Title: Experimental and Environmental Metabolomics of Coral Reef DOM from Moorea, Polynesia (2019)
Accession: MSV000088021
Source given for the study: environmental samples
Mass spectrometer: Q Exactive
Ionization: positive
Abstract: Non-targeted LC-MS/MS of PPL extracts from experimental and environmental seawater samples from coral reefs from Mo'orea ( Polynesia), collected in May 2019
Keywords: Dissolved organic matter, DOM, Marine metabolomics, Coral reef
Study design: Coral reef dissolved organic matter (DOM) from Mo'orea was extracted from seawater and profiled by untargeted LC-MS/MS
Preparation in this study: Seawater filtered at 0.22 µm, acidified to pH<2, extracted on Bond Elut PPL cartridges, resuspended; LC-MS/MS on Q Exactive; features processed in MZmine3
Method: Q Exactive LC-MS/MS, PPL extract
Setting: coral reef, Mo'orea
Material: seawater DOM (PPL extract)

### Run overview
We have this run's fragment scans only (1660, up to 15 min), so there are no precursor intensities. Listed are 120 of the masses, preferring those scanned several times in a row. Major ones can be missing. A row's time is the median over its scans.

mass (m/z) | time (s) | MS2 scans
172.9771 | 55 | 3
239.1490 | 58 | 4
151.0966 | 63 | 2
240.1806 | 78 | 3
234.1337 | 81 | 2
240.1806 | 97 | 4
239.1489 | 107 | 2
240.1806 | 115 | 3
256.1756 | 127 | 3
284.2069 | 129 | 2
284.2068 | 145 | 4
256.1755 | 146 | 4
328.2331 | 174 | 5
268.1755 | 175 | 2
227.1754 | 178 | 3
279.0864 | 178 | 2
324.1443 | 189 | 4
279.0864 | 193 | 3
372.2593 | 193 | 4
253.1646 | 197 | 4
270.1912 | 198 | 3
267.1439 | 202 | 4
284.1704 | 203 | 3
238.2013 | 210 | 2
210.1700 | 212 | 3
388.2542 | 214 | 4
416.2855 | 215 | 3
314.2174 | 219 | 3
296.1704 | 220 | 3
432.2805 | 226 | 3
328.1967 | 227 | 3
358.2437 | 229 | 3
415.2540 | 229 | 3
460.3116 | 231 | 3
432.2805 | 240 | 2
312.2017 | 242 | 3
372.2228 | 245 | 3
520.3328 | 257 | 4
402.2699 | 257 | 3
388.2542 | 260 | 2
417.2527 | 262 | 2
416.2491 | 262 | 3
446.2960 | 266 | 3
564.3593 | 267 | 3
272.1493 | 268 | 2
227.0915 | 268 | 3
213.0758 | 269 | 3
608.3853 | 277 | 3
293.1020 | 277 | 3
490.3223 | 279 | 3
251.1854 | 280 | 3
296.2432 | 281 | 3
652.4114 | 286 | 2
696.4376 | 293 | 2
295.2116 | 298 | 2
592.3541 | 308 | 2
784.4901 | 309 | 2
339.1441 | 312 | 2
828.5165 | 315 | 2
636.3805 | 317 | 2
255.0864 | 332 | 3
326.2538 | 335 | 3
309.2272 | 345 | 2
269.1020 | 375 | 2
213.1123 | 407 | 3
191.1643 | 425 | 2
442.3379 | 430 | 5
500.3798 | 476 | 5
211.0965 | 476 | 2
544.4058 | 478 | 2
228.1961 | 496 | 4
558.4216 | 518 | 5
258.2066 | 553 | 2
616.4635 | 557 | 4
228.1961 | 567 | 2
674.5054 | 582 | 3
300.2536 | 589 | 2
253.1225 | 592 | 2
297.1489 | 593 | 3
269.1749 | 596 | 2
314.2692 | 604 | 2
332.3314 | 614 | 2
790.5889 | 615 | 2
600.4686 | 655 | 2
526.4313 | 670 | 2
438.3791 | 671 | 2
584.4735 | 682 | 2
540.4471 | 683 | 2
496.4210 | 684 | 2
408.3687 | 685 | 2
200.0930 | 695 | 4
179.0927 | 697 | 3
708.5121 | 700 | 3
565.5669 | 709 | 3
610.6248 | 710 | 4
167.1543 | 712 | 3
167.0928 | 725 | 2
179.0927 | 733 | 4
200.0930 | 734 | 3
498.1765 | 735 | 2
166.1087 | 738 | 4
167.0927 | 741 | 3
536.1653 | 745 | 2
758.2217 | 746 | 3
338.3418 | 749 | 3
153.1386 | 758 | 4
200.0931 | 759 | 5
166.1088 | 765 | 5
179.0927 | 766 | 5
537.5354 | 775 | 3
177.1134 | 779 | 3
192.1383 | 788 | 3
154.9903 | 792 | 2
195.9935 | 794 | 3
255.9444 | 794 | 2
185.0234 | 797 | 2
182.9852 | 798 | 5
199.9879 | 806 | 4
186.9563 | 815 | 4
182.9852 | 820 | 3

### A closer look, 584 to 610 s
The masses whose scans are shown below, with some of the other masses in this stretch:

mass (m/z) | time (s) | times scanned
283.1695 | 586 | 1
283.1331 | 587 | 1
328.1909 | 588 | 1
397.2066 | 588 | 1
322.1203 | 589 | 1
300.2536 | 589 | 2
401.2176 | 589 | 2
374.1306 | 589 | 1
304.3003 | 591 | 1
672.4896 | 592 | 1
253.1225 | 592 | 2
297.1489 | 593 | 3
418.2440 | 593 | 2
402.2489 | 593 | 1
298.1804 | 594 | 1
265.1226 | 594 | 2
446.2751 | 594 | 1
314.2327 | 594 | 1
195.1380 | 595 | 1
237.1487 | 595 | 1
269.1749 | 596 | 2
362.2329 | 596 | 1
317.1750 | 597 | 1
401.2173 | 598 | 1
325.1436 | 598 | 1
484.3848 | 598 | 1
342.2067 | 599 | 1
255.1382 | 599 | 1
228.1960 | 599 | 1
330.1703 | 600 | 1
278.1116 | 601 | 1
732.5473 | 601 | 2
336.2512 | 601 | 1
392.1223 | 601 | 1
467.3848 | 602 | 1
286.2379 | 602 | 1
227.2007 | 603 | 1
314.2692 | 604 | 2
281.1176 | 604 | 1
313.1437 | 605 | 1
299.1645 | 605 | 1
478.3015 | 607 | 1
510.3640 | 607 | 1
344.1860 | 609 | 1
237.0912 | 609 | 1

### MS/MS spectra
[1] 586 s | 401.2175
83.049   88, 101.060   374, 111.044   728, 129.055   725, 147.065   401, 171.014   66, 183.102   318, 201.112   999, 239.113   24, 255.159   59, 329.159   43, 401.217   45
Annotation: Ion formula C20H33O8+; adduct and structure open. Estimated probability 1.00. Likely class: Carboxylic acids and derivatives.
Fragment ions: 401.217 = precursor; 329.159 = C16H25O7+ loss of C4H8O; 255.159 = C14H23O4+; 201.112 = C10H17O4+; 183.102 = C10H15O3+; 147.065 = C6H11O4+; 129.055 = C6H9O3+; 111.044 = C6H7O2+; 101.060 = C5H9O2+; 83.049 = C5H7O+

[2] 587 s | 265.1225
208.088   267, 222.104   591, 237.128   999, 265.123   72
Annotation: Ion formula C18H17O2+; adduct and structure open. Estimated probability 0.99.
Fragment ions: 265.123 = precursor; 237.128 = C17H17O+ loss of CO

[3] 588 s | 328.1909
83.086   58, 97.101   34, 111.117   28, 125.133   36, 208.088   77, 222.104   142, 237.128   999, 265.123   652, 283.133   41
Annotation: Likely formula C20H22O3 ([M+NH4]+, ion C20H26NO3+). Estimated probability 0.96.
Fragment ions: 283.133 = C18H19O3+ loss of C2H7N; 265.123 = C18H17O2+; 237.128 = C17H17O+ loss of C3H9NO2; 83.086 = C6H11+

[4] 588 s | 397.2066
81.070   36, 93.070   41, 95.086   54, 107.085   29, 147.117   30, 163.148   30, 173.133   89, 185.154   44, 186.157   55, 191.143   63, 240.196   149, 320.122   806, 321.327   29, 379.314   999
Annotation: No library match. Formula: undetermined. Fragments with one fitting formula: 173.133 C13H17+, 95.086 C7H11+.

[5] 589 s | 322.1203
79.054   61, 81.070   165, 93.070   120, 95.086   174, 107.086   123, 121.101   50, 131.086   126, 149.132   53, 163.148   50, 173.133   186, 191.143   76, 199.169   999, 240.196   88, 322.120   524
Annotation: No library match. Formula: undetermined. Fragments with one fitting formula: 173.133 C13H17+, 163.148 C12H19+, 149.132 C11H17+, 131.086 C10H11+, 107.086 C8H11+, 95.086 C7H11+, 93.070 C7H9+, 81.070 C6H9+, 79.054 C6H7+.

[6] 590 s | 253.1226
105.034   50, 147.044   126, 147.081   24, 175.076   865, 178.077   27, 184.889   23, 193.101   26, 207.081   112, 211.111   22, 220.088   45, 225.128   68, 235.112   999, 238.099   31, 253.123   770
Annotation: Ion formula C17H17O2+; adduct and structure open. Estimated probability 1.00.
Fragment ions: 253.123 = precursor; 235.112 = C17H15O+ loss of H2O; 225.128 = C16H17O+ loss of CO; 207.081 = C15H11O+ loss of C2H6O; 175.076 = C11H11O2+ loss of C6H6; 147.044 = C9H7O2+; 105.034 = C7H5O+

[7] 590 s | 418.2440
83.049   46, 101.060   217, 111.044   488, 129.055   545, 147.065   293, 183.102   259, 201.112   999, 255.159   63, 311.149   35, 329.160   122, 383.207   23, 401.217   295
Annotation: Ion formula C20H36NO8+; adduct and structure open. Estimated probability 1.00.
Fragment ions: 401.217 = C20H33O8+ loss of NH3; 329.160 = C16H25O7+ loss of C4H11NO; 255.159 = C14H23O4+; 201.112 = C10H17O4+; 183.102 = C10H15O3+; 147.065 = C6H11O4+; 129.055 = C6H9O3+; 111.044 = C6H7O2+; 101.060 = C5H9O2+; 83.049 = C5H7O+

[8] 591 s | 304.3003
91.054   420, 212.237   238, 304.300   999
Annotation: [M]+ of C21H38N: Benzododecinium, CCCCCCCCCCCC[N+](C)(C)Cc1ccccc1, or an isomer much like it. Estimated probability 0.97. Likely class: Benzene and substituted derivatives.
Fragment ions: 304.300 = precursor; 212.237 = C14H30N+ loss of C7H8; 91.054 = C7H7+

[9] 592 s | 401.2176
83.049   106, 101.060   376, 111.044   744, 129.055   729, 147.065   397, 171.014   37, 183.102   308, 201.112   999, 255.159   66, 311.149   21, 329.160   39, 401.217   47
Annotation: Ion formula C20H33O8+; adduct and structure open. Estimated probability 1.00. Likely class: Carboxylic acids and derivatives.
Fragment ions: 401.217 = precursor; 255.159 = C14H23O4+; 201.112 = C10H17O4+; 183.102 = C10H15O3+; 147.065 = C6H11O4+; 129.055 = C6H9O3+; 111.044 = C6H7O2+; 101.060 = C5H9O2+; 83.049 = C5H7O+

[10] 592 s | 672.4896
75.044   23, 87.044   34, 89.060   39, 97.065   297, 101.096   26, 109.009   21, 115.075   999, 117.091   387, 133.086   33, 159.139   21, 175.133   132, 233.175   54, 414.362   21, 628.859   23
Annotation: Likely formula C33H66O12 ([M+NH4]+, ion C33H70NO12+). Estimated probability 0.84.
Possible structures for C33H66O12 [M+NH4]+ (probability): CC(O)COC(C)COC(C)COC(C)COC(C)COC(C)COC(C)COC(C)COC(C)COC(C)COCC1CO1 (in silico) (0.13); other (0.87)
Fragment ions: 233.175 = C12H25O4+; 175.133 = C9H19O3+; 117.091 = C6H13O2+; 115.075 = C6H11O2+; 97.065 = C6H9O+

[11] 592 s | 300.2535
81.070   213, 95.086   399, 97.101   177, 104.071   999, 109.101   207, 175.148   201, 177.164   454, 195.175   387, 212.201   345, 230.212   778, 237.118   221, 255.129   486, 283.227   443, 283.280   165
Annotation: Ion formula C17H34NO3+; adduct and structure open. Estimated probability 0.99.
Fragment ions: 283.227 = C17H31O3+ loss of NH3; 230.212 = C13H28NO2+ loss of C4H6O; 212.201 = C13H26NO+ loss of C4H8O2; 195.175 = C13H23O+; 109.101 = C8H13+; 104.071 = C4H10NO2+; 97.101 = C7H13+; 95.086 = C7H11+; 81.070 = C6H9+

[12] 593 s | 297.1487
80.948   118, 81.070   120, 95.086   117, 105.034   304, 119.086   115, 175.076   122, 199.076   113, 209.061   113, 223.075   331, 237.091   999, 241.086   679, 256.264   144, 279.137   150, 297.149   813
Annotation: Ion formula C19H21O3+; adduct and structure open. Estimated probability 1.00.
Fragment ions: 297.149 = precursor; 279.137 = C19H19O2+ loss of H2O; 241.086 = C15H13O3+ loss of C4H8; 237.091 = C16H13O2+ loss of C3H8O; 223.075 = C15H11O2+ loss of C4H10O; 209.061 = C14H9O2+ loss of C5H12O; 199.076 = C13H11O2+ loss of C6H10O; 175.076 = C11H11O2+; 119.086 = C9H11+; 105.034 = C7H5O+; 95.086 = C7H11+; 81.070 = C6H9+

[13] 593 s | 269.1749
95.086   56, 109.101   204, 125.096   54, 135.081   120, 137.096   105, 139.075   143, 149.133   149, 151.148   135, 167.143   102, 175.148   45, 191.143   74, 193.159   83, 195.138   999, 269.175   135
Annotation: Likely formula C15H24O4 ([M+H]+, ion C15H25O4+). Estimated probability 0.91.
Fragment ions: 269.175 = precursor; 195.138 = C12H19O2+ loss of C3H6O2; 193.159 = C13H21O+ loss of C2H4O3; 191.143 = C13H19O+ loss of C2H6O3; 175.148 = C13H19+ loss of C2H6O4; 167.143 = C11H19O+; 151.148 = C11H19+; 149.133 = C11H17+; 139.075 = C8H11O2+; 137.096 = C9H13O+; 135.081 = C9H11O+; 125.096 = C8H13O+; 109.101 = C8H13+; 95.086 = C7H11+

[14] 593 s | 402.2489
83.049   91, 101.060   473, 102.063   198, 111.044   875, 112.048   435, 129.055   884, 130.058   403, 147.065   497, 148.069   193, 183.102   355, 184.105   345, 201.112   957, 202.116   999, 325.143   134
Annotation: Tentative composition C20H36NO7+. Estimated probability 0.56.
Fragment ions: 201.112 = C10H17O4+; 183.102 = C10H15O3+; 147.065 = C6H11O4+; 129.055 = C6H9O3+; 111.044 = C6H7O2+; 101.060 = C5H9O2+; 83.049 = C5H7O+

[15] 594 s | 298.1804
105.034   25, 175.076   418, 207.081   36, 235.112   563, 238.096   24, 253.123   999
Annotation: Ion formula C19H24NO2+; adduct and structure open. Estimated probability 0.99.
Fragment ions: 253.123 = C17H17O2+ loss of C2H7N; 235.112 = C17H15O+; 175.076 = C11H11O2+

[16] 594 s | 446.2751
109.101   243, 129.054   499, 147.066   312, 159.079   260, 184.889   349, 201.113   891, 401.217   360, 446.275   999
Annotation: Likely formula C22H36O8 ([M+NH4]+, ion C22H40NO8+). A better scan would help confirm this. Estimated probability 0.82.
Fragment ions: 446.275 = precursor; 401.217 = C20H33O8+ loss of C2H7N; 201.113 = C10H17O4+; 147.066 = C6H11O4+; 129.054 = C6H9O3+; 109.101 = C8H13+

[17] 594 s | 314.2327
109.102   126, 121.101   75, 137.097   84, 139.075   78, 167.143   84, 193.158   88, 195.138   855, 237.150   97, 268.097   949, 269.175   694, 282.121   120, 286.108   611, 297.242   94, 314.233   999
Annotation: Tentative composition C17H32NO4+. Estimated probability 0.53.
Fragment ions: 314.233 = precursor; 269.175 = C15H25O4+ loss of C2H7N; 237.150 = C14H21O3+; 195.138 = C12H19O2+; 193.158 = C13H21O+; 167.143 = C11H19O+; 139.075 = C8H11O2+; 137.097 = C9H13O+; 121.101 = C9H13+; 109.102 = C8H13+

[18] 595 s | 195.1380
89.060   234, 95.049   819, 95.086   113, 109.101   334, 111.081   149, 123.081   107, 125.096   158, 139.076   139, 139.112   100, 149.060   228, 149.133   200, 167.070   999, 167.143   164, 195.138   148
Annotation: Likely formula C12H18O2 ([M+H]+, ion C12H19O2+). Estimated probability 0.80.
Fragment ions: 195.138 = precursor; 167.143 = C11H19O+ loss of CO; 149.133 = C11H17+ loss of CH2O2; 139.112 = C9H15O+ loss of C3H4O; 139.076 = C8H11O2+ loss of C4H8; 125.096 = C8H13O+ loss of C4H6O; 123.081 = C8H11O+ loss of C4H8O; 111.081 = C7H11O+ loss of C5H8O; 109.101 = C8H13+ loss of C4H6O2; 95.086 = C7H11+; 95.049 = C6H7O+

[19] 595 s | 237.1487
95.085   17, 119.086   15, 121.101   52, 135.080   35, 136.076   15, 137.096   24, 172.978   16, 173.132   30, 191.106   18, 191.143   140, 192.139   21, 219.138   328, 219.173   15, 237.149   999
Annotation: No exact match. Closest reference: Terrecyclic Acid, C=C1C(=O)CC2C3CCC(C(=O)O)C12CC3(C)C ([M+H]+ 249.1485), shifted by -12.0000 (-C). That gives C14H20O3 ([M+H]+). The link is tentative.
Fragment ions: 237.149 = precursor; 219.138 = C14H19O2+ loss of H2O; 191.143 = C13H19O+ loss of CH2O2; 173.132 = C13H17+ loss of CH2O2 + H2O; 135.080 = C9H11O+; 121.101 = C9H13+; 119.086 = C9H11+; 95.085 = C7H11+

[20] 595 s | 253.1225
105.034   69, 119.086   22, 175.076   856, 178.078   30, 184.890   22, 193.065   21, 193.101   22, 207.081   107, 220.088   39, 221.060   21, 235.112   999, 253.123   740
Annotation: Ion formula C17H17O2+; adduct and structure open. Estimated probability 1.00.
Fragment ions: 253.123 = precursor; 235.112 = C17H15O+ loss of H2O; 207.081 = C15H11O+ loss of C2H6O; 175.076 = C11H11O2+ loss of C6H6; 105.034 = C7H5O+

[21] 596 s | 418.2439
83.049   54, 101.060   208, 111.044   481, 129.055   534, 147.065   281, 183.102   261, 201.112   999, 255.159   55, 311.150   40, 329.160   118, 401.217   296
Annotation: Ion formula C20H36NO8+; adduct and structure open. Estimated probability 1.00.
Fragment ions: 401.217 = C20H33O8+ loss of NH3; 329.160 = C16H25O7+ loss of C4H11NO; 255.159 = C14H23O4+; 201.112 = C10H17O4+; 183.102 = C10H15O3+; 147.065 = C6H11O4+; 129.055 = C6H9O3+; 111.044 = C6H7O2+; 101.060 = C5H9O2+; 83.049 = C5H7O+

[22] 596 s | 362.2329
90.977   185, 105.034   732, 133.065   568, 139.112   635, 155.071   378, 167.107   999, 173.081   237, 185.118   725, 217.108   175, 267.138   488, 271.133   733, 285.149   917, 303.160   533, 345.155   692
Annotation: Tentative composition C21H32NO4+. Estimated probability 0.81.
Fragment ions: 303.160 = C18H23O4+ loss of C3H9N; 285.149 = C18H21O3+; 267.138 = C18H19O2+; 185.118 = C10H17O3+; 173.081 = C8H13O4+; 167.107 = C10H15O2+; 155.071 = C8H11O3+; 139.112 = C9H15O+; 133.065 = C9H9O+; 105.034 = C7H5O+

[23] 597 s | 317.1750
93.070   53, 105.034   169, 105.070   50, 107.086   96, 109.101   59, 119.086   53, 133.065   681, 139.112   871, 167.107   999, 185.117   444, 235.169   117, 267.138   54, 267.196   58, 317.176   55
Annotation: Ion formula C19H25O4+; adduct and structure open. Estimated probability 1.00.
Fragment ions: 317.176 = precursor; 267.138 = C18H19O2+; 235.169 = C15H23O2+ loss of C4H2O2; 185.117 = C10H17O3+; 167.107 = C10H15O2+; 139.112 = C9H15O+; 133.065 = C9H9O+; 119.086 = C9H11+; 109.101 = C8H13+; 107.086 = C8H11+; 105.070 = C8H9+; 105.034 = C7H5O+; 93.070 = C7H9+

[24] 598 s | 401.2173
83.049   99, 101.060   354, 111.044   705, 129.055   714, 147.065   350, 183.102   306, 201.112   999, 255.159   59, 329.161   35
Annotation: Ion formula C20H33O8+; adduct and structure open. Estimated probability 1.00.
Fragment ions: 255.159 = C14H23O4+; 201.112 = C10H17O4+; 183.102 = C10H15O3+; 147.065 = C6H11O4+; 129.055 = C6H9O3+; 111.044 = C6H7O2+; 101.060 = C5H9O2+; 83.049 = C5H7O+

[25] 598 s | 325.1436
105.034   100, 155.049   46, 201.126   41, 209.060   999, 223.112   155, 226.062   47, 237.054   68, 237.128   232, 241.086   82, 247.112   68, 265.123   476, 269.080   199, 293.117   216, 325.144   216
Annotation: Tentative composition C20H21O4+. Estimated probability 0.87.
Fragment ions: 325.144 = precursor; 293.117 = C19H17O3+ loss of CH4O; 269.080 = C16H13O4+ loss of C4H8; 265.123 = C18H17O2+ loss of C2H4O2; 247.112 = C18H15O+ loss of C2H6O3; 241.086 = C15H13O3+ loss of C5H8O; 237.128 = C17H17O+ loss of C3H4O3; 237.054 = C15H9O3+ loss of C5H12O; 223.112 = C16H15O+; 209.060 = C14H9O2+; 201.126 = C14H17O+; 155.049 = C11H7O+; 105.034 = C7H5O+

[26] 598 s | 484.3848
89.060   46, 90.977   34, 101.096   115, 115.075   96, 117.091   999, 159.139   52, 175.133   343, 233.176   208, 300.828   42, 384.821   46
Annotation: Likely formula C24H50O8 ([M+NH4]+, ion C24H54NO8+). Estimated probability 0.97. Likely class: Organooxygen compounds.
Possible structures for C24H50O8 [M+NH4]+ (probability): CCCOC(C)COC(C)COC(C)COC(C)COC(C)COC(C)COC(C)CO (0.20); CC(O)COC(C)COC(C)COC(C)COC(C)COC(C)COC(C)COC(C)C (in silico) (0.14); other (0.66)
Fragment ions: 233.176 = C12H25O4+; 175.133 = C9H19O3+; 159.139 = C9H19O2+; 117.091 = C6H13O2+; 115.075 = C6H11O2+; 101.096 = C6H13O+; 89.060 = C4H9O2+

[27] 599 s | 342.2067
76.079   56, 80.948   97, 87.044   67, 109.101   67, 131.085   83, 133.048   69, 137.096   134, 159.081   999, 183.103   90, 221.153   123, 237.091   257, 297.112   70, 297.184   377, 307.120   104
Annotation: Tentative composition C21H28NO3+. Estimated probability 0.78.
Fragment ions: 297.184 = C20H25O2+ loss of CH3NO; 221.153 = C14H21O2+; 183.103 = C10H15O3+; 159.081 = C11H11O+; 137.096 = C9H13O+; 131.085 = C10H11+; 109.101 = C8H13+; 87.044 = C4H7O2+

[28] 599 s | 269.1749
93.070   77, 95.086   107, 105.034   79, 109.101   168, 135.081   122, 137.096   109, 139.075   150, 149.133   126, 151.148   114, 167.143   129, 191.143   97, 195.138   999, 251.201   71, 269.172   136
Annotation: Likely formula C15H24O4 ([M+H]+, ion C15H25O4+). Estimated probability 0.90.
Fragment ions: 269.172 = precursor; 195.138 = C12H19O2+ loss of C3H6O2; 191.143 = C13H19O+ loss of C2H6O3; 167.143 = C11H19O+; 151.148 = C11H19+; 149.133 = C11H17+; 139.075 = C8H11O2+; 137.096 = C9H13O+; 135.081 = C9H11O+; 109.101 = C8H13+; 105.034 = C7H5O+; 95.086 = C7H11+; 93.070 = C7H9+

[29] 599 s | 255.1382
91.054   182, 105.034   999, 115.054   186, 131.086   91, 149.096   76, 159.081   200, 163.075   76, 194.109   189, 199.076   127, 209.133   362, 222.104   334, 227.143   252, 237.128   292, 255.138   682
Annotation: Ion formula C17H19O2+; adduct and structure open. Estimated probability 1.00.
Fragment ions: 255.138 = precursor; 237.128 = C17H17O+ loss of H2O; 227.143 = C16H19O+ loss of CO; 209.133 = C16H17+ loss of CH2O2; 199.076 = C13H11O2+ loss of C4H8; 163.075 = C10H11O2+ loss of C7H8; 159.081 = C11H11O+ loss of C6H8O; 149.096 = C10H13O+; 131.086 = C10H11+; 115.054 = C9H7+; 105.034 = C7H5O+; 91.054 = C7H7+

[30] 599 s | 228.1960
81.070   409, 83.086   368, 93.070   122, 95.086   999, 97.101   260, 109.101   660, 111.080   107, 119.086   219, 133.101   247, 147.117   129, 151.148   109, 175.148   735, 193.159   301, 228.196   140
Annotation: Ion formula C13H26NO2+; adduct and structure open. Estimated probability 1.00.
Fragment ions: 228.196 = precursor; 193.159 = C13H21O+ loss of H2O + NH3; 175.148 = C13H19+ loss of 2 H2O + NH3; 151.148 = C11H19+ loss of C2H7NO2; 147.117 = C11H15+; 133.101 = C10H13+; 119.086 = C9H11+; 111.080 = C7H11O+; 109.101 = C8H13+; 97.101 = C7H13+; 95.086 = C7H11+; 93.070 = C7H9+; 83.086 = C6H11+; 81.070 = C6H9+

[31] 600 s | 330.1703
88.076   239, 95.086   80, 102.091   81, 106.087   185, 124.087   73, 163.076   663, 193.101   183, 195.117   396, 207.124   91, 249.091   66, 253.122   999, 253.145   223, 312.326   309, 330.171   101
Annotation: Ion formula C19H24NO4+; adduct and structure open. Estimated probability 0.98.
Fragment ions: 330.171 = precursor; 253.145 = C14H21O4+ loss of C5H3N; 253.122 = C17H17O2+ loss of C2H7NO2; 249.091 = C17H13O2+; 195.117 = C15H15+; 193.101 = C15H13+; 163.076 = C10H11O2+; 95.086 = C7H11+

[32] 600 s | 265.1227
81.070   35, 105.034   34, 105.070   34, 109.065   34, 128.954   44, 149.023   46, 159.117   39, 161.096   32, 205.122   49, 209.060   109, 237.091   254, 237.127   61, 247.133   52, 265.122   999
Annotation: Ion formula C18H17O2+; adduct and structure open. Estimated probability 0.98. Likely class: Anthracenes.
Fragment ions: 265.122 = precursor; 237.127 = C17H17O+ loss of CO; 237.091 = C16H13O2+ loss of C2H4; 209.060 = C14H9O2+ loss of C4H8; 161.096 = C11H13O+; 109.065 = C7H9O+; 105.070 = C8H9+; 105.034 = C7H5O+; 81.070 = C6H9+

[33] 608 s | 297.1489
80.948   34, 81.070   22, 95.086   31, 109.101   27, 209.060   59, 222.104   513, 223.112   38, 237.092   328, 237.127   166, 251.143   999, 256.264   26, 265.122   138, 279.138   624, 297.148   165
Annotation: Ion formula C19H21O3+; adduct and structure open. Estimated probability 1.00.
Fragment ions: 297.148 = precursor; 279.138 = C19H19O2+ loss of H2O; 265.122 = C18H17O2+ loss of CH4O; 251.143 = C18H19O+ loss of CH2O2; 237.127 = C17H17O+ loss of C2H4O2; 237.092 = C16H13O2+ loss of C3H8O; 209.060 = C14H9O2+ loss of C5H12O

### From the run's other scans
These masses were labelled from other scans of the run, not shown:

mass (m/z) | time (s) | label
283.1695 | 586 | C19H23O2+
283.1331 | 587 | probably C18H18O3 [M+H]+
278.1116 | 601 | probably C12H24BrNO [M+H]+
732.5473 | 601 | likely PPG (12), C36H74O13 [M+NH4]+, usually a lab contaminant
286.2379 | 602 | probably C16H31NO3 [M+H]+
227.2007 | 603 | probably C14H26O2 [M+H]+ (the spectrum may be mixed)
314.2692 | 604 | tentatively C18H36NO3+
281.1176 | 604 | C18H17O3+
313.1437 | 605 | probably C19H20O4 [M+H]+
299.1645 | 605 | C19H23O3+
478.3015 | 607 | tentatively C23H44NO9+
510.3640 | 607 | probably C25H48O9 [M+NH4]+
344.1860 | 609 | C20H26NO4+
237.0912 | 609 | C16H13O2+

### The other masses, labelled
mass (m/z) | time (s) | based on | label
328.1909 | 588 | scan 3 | probably C20H22O3 [M+NH4]+
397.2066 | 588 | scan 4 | unlabelled
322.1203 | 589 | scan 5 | unlabelled
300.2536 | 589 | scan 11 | C17H34NO3+
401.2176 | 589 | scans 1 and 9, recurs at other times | C20H33O8+ (perhaps background, or a peak's tail)
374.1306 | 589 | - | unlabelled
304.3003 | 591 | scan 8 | Benzododecinium or an isomer, C21H38N [M]+, usually a lab contaminant
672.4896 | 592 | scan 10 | probably C33H66O12 [M+NH4]+
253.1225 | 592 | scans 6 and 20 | C17H17O2+
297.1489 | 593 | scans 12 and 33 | C19H21O3+
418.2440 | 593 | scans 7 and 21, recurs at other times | C20H36NO8+ (perhaps background, or a peak's tail)
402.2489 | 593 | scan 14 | tentatively C20H36NO7+
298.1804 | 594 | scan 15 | C19H24NO2+
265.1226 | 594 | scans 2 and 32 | C18H17O2+
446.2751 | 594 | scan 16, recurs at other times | probably C22H36O8 [M+NH4]+ (perhaps background, or a peak's tail)
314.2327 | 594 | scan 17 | tentatively C17H32NO4+
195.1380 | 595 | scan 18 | probably C12H18O2 [M+H]+
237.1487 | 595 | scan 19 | probably C14H20O3 [M+H]+
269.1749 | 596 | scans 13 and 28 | probably C15H24O4 [M+H]+
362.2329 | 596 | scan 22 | tentatively C21H32NO4+
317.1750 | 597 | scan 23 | C19H25O4+
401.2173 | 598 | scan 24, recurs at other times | C20H33O8+ (perhaps background, or a peak's tail)
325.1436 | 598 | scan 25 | tentatively C20H21O4+
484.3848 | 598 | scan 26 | probably C24H50O8 [M+NH4]+
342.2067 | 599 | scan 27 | tentatively C21H28NO3+
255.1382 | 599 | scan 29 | C17H19O2+
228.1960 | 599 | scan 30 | C13H26NO2+
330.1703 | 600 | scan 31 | C19H24NO4+
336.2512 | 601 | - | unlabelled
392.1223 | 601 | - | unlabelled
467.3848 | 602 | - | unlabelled